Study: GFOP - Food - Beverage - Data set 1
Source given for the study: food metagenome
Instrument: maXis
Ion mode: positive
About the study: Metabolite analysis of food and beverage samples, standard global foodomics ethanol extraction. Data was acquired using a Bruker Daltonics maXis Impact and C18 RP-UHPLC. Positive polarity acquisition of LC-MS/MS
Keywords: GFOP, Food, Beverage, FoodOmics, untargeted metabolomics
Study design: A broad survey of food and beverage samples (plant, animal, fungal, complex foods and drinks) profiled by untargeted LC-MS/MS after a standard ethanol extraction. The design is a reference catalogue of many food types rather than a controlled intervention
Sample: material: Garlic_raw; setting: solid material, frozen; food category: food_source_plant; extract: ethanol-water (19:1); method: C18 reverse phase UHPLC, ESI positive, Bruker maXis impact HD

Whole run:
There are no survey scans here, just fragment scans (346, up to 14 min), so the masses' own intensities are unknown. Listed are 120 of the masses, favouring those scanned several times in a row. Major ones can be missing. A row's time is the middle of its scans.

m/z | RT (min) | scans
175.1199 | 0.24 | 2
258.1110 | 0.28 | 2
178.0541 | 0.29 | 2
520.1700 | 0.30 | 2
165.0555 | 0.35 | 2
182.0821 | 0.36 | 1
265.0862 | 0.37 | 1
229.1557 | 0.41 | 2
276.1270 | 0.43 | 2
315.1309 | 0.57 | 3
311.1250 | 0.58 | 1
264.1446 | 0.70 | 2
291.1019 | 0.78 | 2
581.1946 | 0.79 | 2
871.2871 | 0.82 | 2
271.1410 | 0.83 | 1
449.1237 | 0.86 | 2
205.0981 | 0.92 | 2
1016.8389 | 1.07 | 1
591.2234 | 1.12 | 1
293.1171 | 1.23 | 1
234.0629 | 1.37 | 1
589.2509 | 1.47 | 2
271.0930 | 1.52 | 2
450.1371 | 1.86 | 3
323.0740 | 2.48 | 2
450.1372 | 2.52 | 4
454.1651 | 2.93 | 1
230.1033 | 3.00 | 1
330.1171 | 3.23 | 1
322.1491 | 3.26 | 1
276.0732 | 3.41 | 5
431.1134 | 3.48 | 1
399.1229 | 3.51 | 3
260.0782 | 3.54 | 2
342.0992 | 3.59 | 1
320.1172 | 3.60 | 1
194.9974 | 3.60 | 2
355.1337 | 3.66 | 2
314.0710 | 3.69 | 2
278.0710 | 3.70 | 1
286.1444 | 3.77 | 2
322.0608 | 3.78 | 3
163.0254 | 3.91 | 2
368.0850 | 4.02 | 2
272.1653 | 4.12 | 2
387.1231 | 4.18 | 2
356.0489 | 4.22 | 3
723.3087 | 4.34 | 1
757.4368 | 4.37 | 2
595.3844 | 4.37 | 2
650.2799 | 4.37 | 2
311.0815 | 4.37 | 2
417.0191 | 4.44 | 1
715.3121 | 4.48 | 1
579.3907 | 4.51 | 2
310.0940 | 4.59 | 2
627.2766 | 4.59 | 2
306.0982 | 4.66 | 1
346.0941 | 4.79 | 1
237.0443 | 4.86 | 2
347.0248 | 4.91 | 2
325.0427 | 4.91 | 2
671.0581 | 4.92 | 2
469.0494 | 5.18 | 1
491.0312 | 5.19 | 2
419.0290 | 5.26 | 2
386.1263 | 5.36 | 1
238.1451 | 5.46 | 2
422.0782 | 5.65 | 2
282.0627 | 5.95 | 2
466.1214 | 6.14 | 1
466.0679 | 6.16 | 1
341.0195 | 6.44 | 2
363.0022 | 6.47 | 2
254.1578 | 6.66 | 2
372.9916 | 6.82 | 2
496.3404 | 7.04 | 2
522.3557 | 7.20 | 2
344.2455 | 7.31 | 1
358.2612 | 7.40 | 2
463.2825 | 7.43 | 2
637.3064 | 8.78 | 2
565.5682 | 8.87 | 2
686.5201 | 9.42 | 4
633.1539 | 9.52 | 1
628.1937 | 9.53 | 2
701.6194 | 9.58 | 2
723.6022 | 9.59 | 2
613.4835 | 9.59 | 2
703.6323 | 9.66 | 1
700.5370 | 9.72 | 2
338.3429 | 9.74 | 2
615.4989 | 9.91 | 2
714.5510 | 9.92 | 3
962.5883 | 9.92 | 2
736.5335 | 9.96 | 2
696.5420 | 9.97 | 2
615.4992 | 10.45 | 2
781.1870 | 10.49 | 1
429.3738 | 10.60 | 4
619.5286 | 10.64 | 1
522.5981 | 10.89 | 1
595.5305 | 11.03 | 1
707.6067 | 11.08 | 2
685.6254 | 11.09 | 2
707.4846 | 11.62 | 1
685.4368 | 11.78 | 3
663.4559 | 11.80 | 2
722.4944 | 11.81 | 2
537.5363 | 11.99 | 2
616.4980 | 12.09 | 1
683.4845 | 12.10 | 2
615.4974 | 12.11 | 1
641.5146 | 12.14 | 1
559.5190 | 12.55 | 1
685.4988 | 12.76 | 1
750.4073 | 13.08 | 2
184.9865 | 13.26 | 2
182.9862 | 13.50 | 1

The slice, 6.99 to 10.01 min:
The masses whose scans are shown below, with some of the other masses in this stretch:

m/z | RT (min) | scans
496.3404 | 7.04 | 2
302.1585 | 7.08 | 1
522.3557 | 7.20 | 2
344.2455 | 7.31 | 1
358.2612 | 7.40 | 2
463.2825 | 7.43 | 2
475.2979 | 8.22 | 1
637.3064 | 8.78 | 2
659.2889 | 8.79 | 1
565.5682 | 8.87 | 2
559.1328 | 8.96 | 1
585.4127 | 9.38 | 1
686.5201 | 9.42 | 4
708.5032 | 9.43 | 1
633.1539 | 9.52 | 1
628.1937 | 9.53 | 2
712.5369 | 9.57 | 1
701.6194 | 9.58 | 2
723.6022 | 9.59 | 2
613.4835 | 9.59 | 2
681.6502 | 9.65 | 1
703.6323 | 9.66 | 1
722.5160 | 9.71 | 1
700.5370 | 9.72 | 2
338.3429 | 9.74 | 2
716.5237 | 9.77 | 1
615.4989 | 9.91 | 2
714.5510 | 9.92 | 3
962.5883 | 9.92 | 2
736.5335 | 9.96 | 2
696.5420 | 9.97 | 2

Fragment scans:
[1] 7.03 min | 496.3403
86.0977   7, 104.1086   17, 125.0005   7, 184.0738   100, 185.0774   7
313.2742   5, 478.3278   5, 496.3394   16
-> lysophosphatidylcholine; LPC 16:0; C24H50NO7P; [M+H]+. The spectrum gives chain length, not branching or attachment site.
Assigned peaks:
86.0977 C5H12N+
104.1086 C5H14NO+
125.0005 C2H6O4P+
184.0738 C5H15NO4P+
313.2742 C19H37O3+
496.3394 C24H51NO7P+ precursor

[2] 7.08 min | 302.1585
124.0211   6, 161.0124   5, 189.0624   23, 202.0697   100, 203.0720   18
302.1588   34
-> Ranked ion formulas (unconfirmed): C18H24NOS+, score 0.53. If right, neutral C18H23NOS, [M+H]+. If C18H24NOS+: fragment formulas: 202.0697 C12H12NS+, 124.0211 C6H6NS+. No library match.

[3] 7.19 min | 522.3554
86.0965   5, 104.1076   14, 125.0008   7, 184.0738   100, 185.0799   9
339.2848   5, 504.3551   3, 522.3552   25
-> Level 3: LPC 18:1 | C26H52NO7P | [M+H]+. Double-bond position and branching are not determined.
Assigned peaks:
86.0965 C5H12N+
104.1076 C5H14NO+
125.0008 C2H6O4P+
184.0738 C5H15NO4P+
522.3552 C26H53NO7P+ precursor

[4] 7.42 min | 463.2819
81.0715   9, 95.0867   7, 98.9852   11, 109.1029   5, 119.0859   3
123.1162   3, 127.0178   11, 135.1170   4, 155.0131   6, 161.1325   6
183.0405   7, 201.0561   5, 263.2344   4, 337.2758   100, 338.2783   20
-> [M+H]+ of C23H43O7P; a weak lead is CCCCCC=CCC=CCCCCCCCC(=O)OCC(O)COP(=O)(O)OCC or something close to it. Confidence 0.52. Likely class: Glycerophospholipids.
Assigned peaks:
81.0715 C6H9+
95.0867 C7H11+
98.9852 H4O4P+
109.1029 C8H13+
135.1170 C10H15+
161.1325 C12H17+
201.0561 C12H9O3+
337.2758 C21H37O3+
Possible structures for C23H43O7P [M+H]+ (probability):
CCCCCC=CCC=CCCCCCCCC(=O)OCC(O)COP(=O)(O)OCC (41%)
CCCCCC=CCC=CCCCCCCCC(=O)OC(CO)COP(=O)(O)OCC (in silico) (5%)
not listed (54%)

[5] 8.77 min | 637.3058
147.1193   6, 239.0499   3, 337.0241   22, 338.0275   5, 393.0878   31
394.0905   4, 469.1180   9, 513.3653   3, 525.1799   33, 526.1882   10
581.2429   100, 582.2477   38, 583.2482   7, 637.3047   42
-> Best ion formula, uncertain: C33H51O8P2+. Confidence 0.58.
Assigned peaks:
393.0878 C15H23O8P2+
469.1180 C21H27O8P2+
525.1799 C25H35O8P2+
526.1882 C25H36O8P2+•
581.2429 C29H43O8P2+ (C4H8 lost)
637.3047 C33H51O8P2+ precursor
Possible structures for C33H50O8P2 [M+H]+ (probability):
CC(C)(C)c1ccc(OP2(=O)OCC3(CO2)COP(=O)(Oc2ccc(C(C)(C)C)cc2C(C)(C)C)OC3)c(C(C)(C)C)c1 (47%)
not listed (53%)

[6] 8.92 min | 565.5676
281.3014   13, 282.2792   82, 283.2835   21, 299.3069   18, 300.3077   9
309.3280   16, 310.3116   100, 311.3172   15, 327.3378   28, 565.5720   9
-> [M+H]+ of C36H72N2O2; a weak lead is N-[2-(hexadecanoylamino)ethyl]octadecanamide, CCCCCCCCCCCCCCCCCC(=O)NCCNC(=O)CCCCCCCCCCCCCCC or something close to it. Confidence 0.52. Likely class: Fatty Acyls.
Assigned peaks:
282.2792 C18H36NO+
299.3069 C18H39N2O+
309.3280 C20H41N2+
310.3116 C20H40NO+
327.3378 C20H43N2O+
565.5720 C36H73N2O2+ precursor
Possible structures for C36H72N2O2 [M+H]+ (probability):
N-[2-(hexadecanoylamino)ethyl]octadecanamide, CCCCCCCCCCCCCCCCCC(=O)NCCNC(=O)CCCCCCCCCCCCCCC (43%)
not listed (57%)

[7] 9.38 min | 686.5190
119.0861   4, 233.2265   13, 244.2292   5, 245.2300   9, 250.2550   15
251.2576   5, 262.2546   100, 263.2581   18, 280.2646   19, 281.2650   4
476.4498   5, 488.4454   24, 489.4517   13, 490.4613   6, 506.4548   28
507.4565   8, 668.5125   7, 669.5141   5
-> Tentatively the lipid HexCer 32:2;O3 (C38H71NO9, [M+H]+). Confidence 0.62.
Assigned peaks:
119.0861 C9H11+
233.2265 C17H29+
244.2292 C14H30NO2+
250.2550 C17H32N+
262.2546 C18H32N+
280.2646 C18H34NO+
476.4498 C31H58NO2+
490.4613 C32H60NO2+
506.4548 C36H58O+•
668.5125 C38H70NO8+ (H2O lost)

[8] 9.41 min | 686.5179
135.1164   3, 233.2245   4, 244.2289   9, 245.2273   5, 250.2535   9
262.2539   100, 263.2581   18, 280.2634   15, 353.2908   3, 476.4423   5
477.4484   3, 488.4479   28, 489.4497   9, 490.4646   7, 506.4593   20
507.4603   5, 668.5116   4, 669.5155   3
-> Tentatively the lipid HexCer 32:2;O3 (C38H71NO9, [M+H]+). Confidence 0.62.
Assigned peaks:
244.2289 C14H30NO2+
245.2273 C18H29+
250.2535 C17H32N+
262.2539 C18H32N+
280.2634 C18H34NO+
488.4479 C32H58NO2+
490.4646 C32H60NO2+
506.4593 C32H60NO3+
668.5116 C38H70NO8+ (H2O lost)

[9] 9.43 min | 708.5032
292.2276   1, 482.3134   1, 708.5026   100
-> Elutes with scan 7, and the two masses fit one molecule, C38H71NO9, as [M+H]+ there and [M+Na]+ here. Without that clue: Tentatively the lipid LPC 32:6 (C40H70NO7P, [M+H]+). A better scan would help confirm this. Confidence 0.61.
Assigned peaks:
292.2276 C18H30NO2+
708.5026 C40H71NO7P+ precursor

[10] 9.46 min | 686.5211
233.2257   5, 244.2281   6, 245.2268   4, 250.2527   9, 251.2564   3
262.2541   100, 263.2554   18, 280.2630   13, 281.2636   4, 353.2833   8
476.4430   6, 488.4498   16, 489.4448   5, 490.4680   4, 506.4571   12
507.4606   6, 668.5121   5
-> Tentatively the lipid HexCer 32:2;O3 (C38H71NO9, [M+H]+). Confidence 0.62.
Assigned peaks:
244.2281 C14H30NO2+
245.2268 C18H29+
250.2527 C17H32N+
262.2541 C18H32N+
488.4498 C32H58NO2+
489.4448 C36H57+
490.4680 C32H60NO2+
506.4571 C32H60NO3+
668.5121 C38H70NO8+ (H2O lost)

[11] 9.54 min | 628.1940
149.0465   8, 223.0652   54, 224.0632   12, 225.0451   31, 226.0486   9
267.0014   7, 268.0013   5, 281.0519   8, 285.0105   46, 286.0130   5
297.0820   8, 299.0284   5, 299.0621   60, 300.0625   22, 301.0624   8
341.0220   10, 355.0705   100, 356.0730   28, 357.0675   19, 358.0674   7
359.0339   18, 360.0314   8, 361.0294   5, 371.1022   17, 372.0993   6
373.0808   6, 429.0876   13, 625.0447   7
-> Reads as siloxane background ion. Confidence 0.95.

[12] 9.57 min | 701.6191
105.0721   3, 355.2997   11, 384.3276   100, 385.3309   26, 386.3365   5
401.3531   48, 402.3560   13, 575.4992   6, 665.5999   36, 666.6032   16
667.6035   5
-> Best ion formula, uncertain: C44H81N2O4+. Confidence 0.67. Likely class: Fatty Acyls.
Assigned peaks:
384.3276 C26H42NO+
401.3531 C26H45N2O+
665.5999 C44H77N2O2+ (2 H2O lost)
Possible structures for C44H80N2O4 [M+H]+ (probability):
CCCCCCC(O)CCCCCCCCCCC(=O)NCc1cccc(CNC(=O)CCCCCCCCCCC(O)CCCCCC)c1 (28%)
CCCCCCC(O)CCCCCCCCCCC(=O)NCc1ccc(CNC(=O)CCCCCCCCCCC(O)CCCCCC)cc1 (17%)
CCCCCCCC(O)CCCCCCCCCC(=O)NCc1cccc(CNC(=O)CCCCCCCCCC(O)CCCCCCC)c1 (3%)
not listed (52%)

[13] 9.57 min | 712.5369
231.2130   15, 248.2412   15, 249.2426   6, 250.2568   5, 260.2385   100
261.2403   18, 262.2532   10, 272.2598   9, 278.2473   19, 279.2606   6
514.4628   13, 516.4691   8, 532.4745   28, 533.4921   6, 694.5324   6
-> Tentatively the lipid HexCer 34:3;O3 (C40H73NO9, [M+H]+). Confidence 0.58.
Assigned peaks:
231.2130 C17H27+
260.2385 C18H30N+
262.2532 C18H32N+
272.2598 C16H34NO2+
514.4628 C34H60NO2+
516.4691 C30H62NO5+
532.4745 C34H62NO3+
533.4921 C35H65O3+
694.5324 C40H72NO8+ (H2O lost)

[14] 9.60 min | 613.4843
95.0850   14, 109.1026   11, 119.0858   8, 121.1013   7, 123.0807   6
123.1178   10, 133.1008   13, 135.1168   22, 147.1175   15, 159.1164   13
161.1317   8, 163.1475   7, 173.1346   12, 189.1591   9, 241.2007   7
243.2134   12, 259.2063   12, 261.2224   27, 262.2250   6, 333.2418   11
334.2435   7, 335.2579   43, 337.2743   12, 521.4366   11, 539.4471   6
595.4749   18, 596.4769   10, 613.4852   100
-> C39H65O5+; most likely C39H64O5 as [M+H]+. No structure assigned. Confidence 0.93. Likely class: Glycerolipids.
Assigned peaks:
95.0850 C7H11+
109.1026 C8H13+
119.0858 C9H11+
121.1013 C9H13+
123.0807 C8H11O+
123.1178 C9H15+
133.1008 C10H13+
135.1168 C10H15+
147.1175 C11H15+
173.1346 C13H17+
243.2134 C18H27+
259.2063 C18H27O+
261.2224 C18H29O+
335.2579 C21H35O3+
337.2743 C21H37O3+
521.4366 C36H57O2+ (C3H8O3 lost)
539.4471 C36H59O3+ (C3H6O2 lost)
595.4749 C39H63O4+ (H2O lost)
613.4852 C39H65O5+ precursor

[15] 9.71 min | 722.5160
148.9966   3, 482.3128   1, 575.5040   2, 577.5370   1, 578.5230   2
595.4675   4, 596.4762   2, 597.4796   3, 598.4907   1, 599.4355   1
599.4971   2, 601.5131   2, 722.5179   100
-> Likely the lipid HexCer 33:2;O3 (C39H73NO9, [M+Na]+). This ion alone may not settle the call. Confidence 0.70.
Assigned peaks:
596.4762 C31H66NO9+
598.4907 C38H64NO4+
599.4355 C37H59O6+
599.4971 C38H65NO4+•
601.5131 C38H67NO4+•
722.5179 C39H73NNaO9+ precursor

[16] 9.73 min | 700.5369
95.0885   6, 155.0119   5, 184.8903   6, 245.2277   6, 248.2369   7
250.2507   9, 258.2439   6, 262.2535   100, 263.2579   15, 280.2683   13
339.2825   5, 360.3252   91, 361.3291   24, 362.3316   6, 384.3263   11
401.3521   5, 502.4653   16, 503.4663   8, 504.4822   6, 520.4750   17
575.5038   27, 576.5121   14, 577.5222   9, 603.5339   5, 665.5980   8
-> Comes out with scan 15, and together they fit one molecule, C39H73NO9, as [M+Na]+ there and [M+H]+ here. So this ion is probably C39H74NO9+.
Assigned peaks:
245.2277 C18H29+
248.2369 C17H30N+
258.2439 C15H32NO2+
262.2535 C18H32N+
502.4653 C33H60NO2+
504.4822 C33H62NO2+
520.4750 C33H62NO3+
575.5038 C37H67O4+
576.5121 C37H68O4+•
577.5222 C37H69O4+

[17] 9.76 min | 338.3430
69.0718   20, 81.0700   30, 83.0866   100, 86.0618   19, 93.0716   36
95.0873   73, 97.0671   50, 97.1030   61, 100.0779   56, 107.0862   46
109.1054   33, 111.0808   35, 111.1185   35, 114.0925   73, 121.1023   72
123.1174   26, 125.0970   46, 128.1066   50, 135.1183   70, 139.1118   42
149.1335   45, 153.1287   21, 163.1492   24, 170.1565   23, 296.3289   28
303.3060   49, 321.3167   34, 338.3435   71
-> C22H44NO+; most likely C22H43NO as [M+H]+. No structure assigned. Confidence 0.94. Likely class: Fatty Acyls.
Assigned peaks:
81.0700 C6H9+
83.0866 C6H11+
93.0716 C7H9+
107.0862 C8H11+
111.0808 C7H11O+
111.1185 C8H15+
114.0925 C6H12NO+
121.1023 C9H13+
123.1174 C9H15+
125.0970 C8H13O+
128.1066 C7H14NO+
135.1183 C10H15+
139.1118 C9H15O+
149.1335 C11H17+
153.1287 C10H17O+
163.1492 C12H19+
303.3060 C22H39+ (H2O + NH3 lost)
321.3167 C22H41O+ (NH3 lost)
338.3435 C22H44NO+ precursor

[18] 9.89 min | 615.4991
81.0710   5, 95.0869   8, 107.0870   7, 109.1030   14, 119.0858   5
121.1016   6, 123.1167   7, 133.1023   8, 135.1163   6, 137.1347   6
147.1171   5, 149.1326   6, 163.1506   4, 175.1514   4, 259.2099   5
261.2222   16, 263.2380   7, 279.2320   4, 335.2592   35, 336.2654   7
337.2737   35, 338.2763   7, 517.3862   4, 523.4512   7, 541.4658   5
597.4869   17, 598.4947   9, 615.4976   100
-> Best ion formula, uncertain: C39H67O5+.
Assigned peaks:
81.0710 C6H9+
95.0869 C7H11+
107.0870 C8H11+
109.1030 C8H13+
119.0858 C9H11+
121.1016 C9H13+
123.1167 C9H15+
133.1023 C10H13+
147.1171 C11H15+
149.1326 C11H17+
261.2222 C18H29O+
263.2380 C18H31O+
279.2320 C18H31O2+
335.2592 C21H35O3+
337.2737 C21H37O3+
523.4512 C36H59O2+ (C3H8O3 lost)
541.4658 C36H61O3+ (C3H6O2 lost)
597.4869 C39H65O4+ (H2O lost)
598.4947 C39H66O4+•
615.4976 C39H67O5+ precursor

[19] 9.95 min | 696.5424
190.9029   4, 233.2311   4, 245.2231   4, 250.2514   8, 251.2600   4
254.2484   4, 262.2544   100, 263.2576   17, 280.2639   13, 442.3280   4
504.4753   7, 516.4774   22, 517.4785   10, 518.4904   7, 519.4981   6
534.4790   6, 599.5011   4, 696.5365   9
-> C40H74NO8+; most likely C40H73NO8 as [M+H]+. No structure assigned. Confidence 0.98. Likely class: Sphingolipids.
Assigned peaks:
254.2484 C16H32NO+
262.2544 C18H32N+
280.2639 C18H34NO+
519.4981 C38H63+
534.4790 C30H64NO6+

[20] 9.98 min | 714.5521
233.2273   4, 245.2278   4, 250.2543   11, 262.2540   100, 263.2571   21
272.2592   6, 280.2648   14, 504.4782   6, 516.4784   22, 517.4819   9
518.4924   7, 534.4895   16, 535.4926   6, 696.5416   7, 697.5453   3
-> Tentatively the lipid HexCer 34:2;O3 (C40H75NO9, [M+H]+). Confidence 0.53.
Assigned peaks:
233.2273 C17H29+
245.2278 C18H29+
250.2543 C17H32N+
262.2540 C18H32N+
272.2592 C16H34NO2+
280.2648 C18H34NO+
504.4782 C33H62NO2+
516.4784 C34H62NO2+
518.4924 C34H64NO2+
534.4895 C34H64NO3+
696.5416 C40H74NO8+ (H2O lost)

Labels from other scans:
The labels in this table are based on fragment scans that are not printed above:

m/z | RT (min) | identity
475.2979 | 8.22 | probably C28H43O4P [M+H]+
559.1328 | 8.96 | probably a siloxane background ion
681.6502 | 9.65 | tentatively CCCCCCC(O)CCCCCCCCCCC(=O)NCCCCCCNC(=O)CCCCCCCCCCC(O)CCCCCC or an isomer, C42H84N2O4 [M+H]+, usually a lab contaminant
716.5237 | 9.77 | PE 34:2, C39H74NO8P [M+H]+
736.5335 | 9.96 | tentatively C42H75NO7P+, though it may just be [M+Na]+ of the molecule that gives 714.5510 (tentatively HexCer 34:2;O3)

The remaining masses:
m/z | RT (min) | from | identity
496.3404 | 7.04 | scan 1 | LPC 16:0, C24H50NO7P [M+H]+
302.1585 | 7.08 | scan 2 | unassigned
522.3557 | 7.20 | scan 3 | LPC 18:1, C26H52NO7P [M+H]+
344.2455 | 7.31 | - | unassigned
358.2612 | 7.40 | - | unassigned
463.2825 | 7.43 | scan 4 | tentatively CCCCCC=CCC=CCCCCCCCC(=O)OCC(O)COP(=O)(O)OCC or an isomer, C23H43O7P [M+H]+
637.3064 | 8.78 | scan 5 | tentatively C33H51O8P2+
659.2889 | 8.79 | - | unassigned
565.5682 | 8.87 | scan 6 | tentatively N-[2-(hexadecanoylamino)ethyl]octadecanamide or an isomer, C36H72N2O2 [M+H]+, usually a lab contaminant
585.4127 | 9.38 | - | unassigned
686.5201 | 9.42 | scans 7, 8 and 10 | tentatively HexCer 32:2;O3, C38H71NO9 [M+H]+
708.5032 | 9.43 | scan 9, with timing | tentatively LPC 32:6, C40H70NO7P [M+H]+, though it may just be [M+Na]+ of the molecule that gives 686.5201 (tentatively HexCer 32:2;O3)
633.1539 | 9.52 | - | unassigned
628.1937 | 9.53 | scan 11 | probably a siloxane background ion
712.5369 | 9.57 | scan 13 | tentatively HexCer 34:3;O3, C40H73NO9 [M+H]+
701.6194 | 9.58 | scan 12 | tentatively C44H81N2O4+
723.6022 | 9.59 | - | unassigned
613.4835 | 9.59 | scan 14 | probably C39H64O5 [M+H]+
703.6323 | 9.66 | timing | probably [M+Na]+ of the molecule that gives 681.6502 (C42H84N2O4), usually a lab contaminant
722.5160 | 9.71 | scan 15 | likely HexCer 33:2;O3, C39H73NO9 [M+Na]+
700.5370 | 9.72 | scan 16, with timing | probably [M+H]+ of the molecule that gives 722.5160 (likely HexCer 33:2;O3)
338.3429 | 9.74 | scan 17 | probably C22H43NO [M+H]+
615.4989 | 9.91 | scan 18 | tentatively C39H67O5+
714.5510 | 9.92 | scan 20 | tentatively HexCer 34:2;O3, C40H75NO9 [M+H]+
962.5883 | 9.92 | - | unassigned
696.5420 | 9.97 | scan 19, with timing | probably [M+H-H2O]+ of the molecule that gives 714.5510 (tentatively HexCer 34:2;O3)

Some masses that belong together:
- At 9.65 min, 2 masses probably come from one molecule, tentatively CCCCCCC(O)CCCCCCCCCCC(=O)NCCCCCCNC(=O)CCCCCCCCCCC(O)CCCCCC or an isomer (C42H84N2O4), usually a lab contaminant: 681.6502 [M+H]+ and 703.6323 [M+Na]+.
- At 9.71 min, 2 masses probably come from one molecule, likely HexCer 33:2;O3 (C39H73NO9): 722.5160 [M+Na]+ and 700.5370 [M+H]+.
- At 9.92 min, 2 masses probably come from one molecule, tentatively HexCer 34:2;O3 (C40H75NO9): 714.5510 [M+H]+ and 696.5420 [M+H-H2O]+.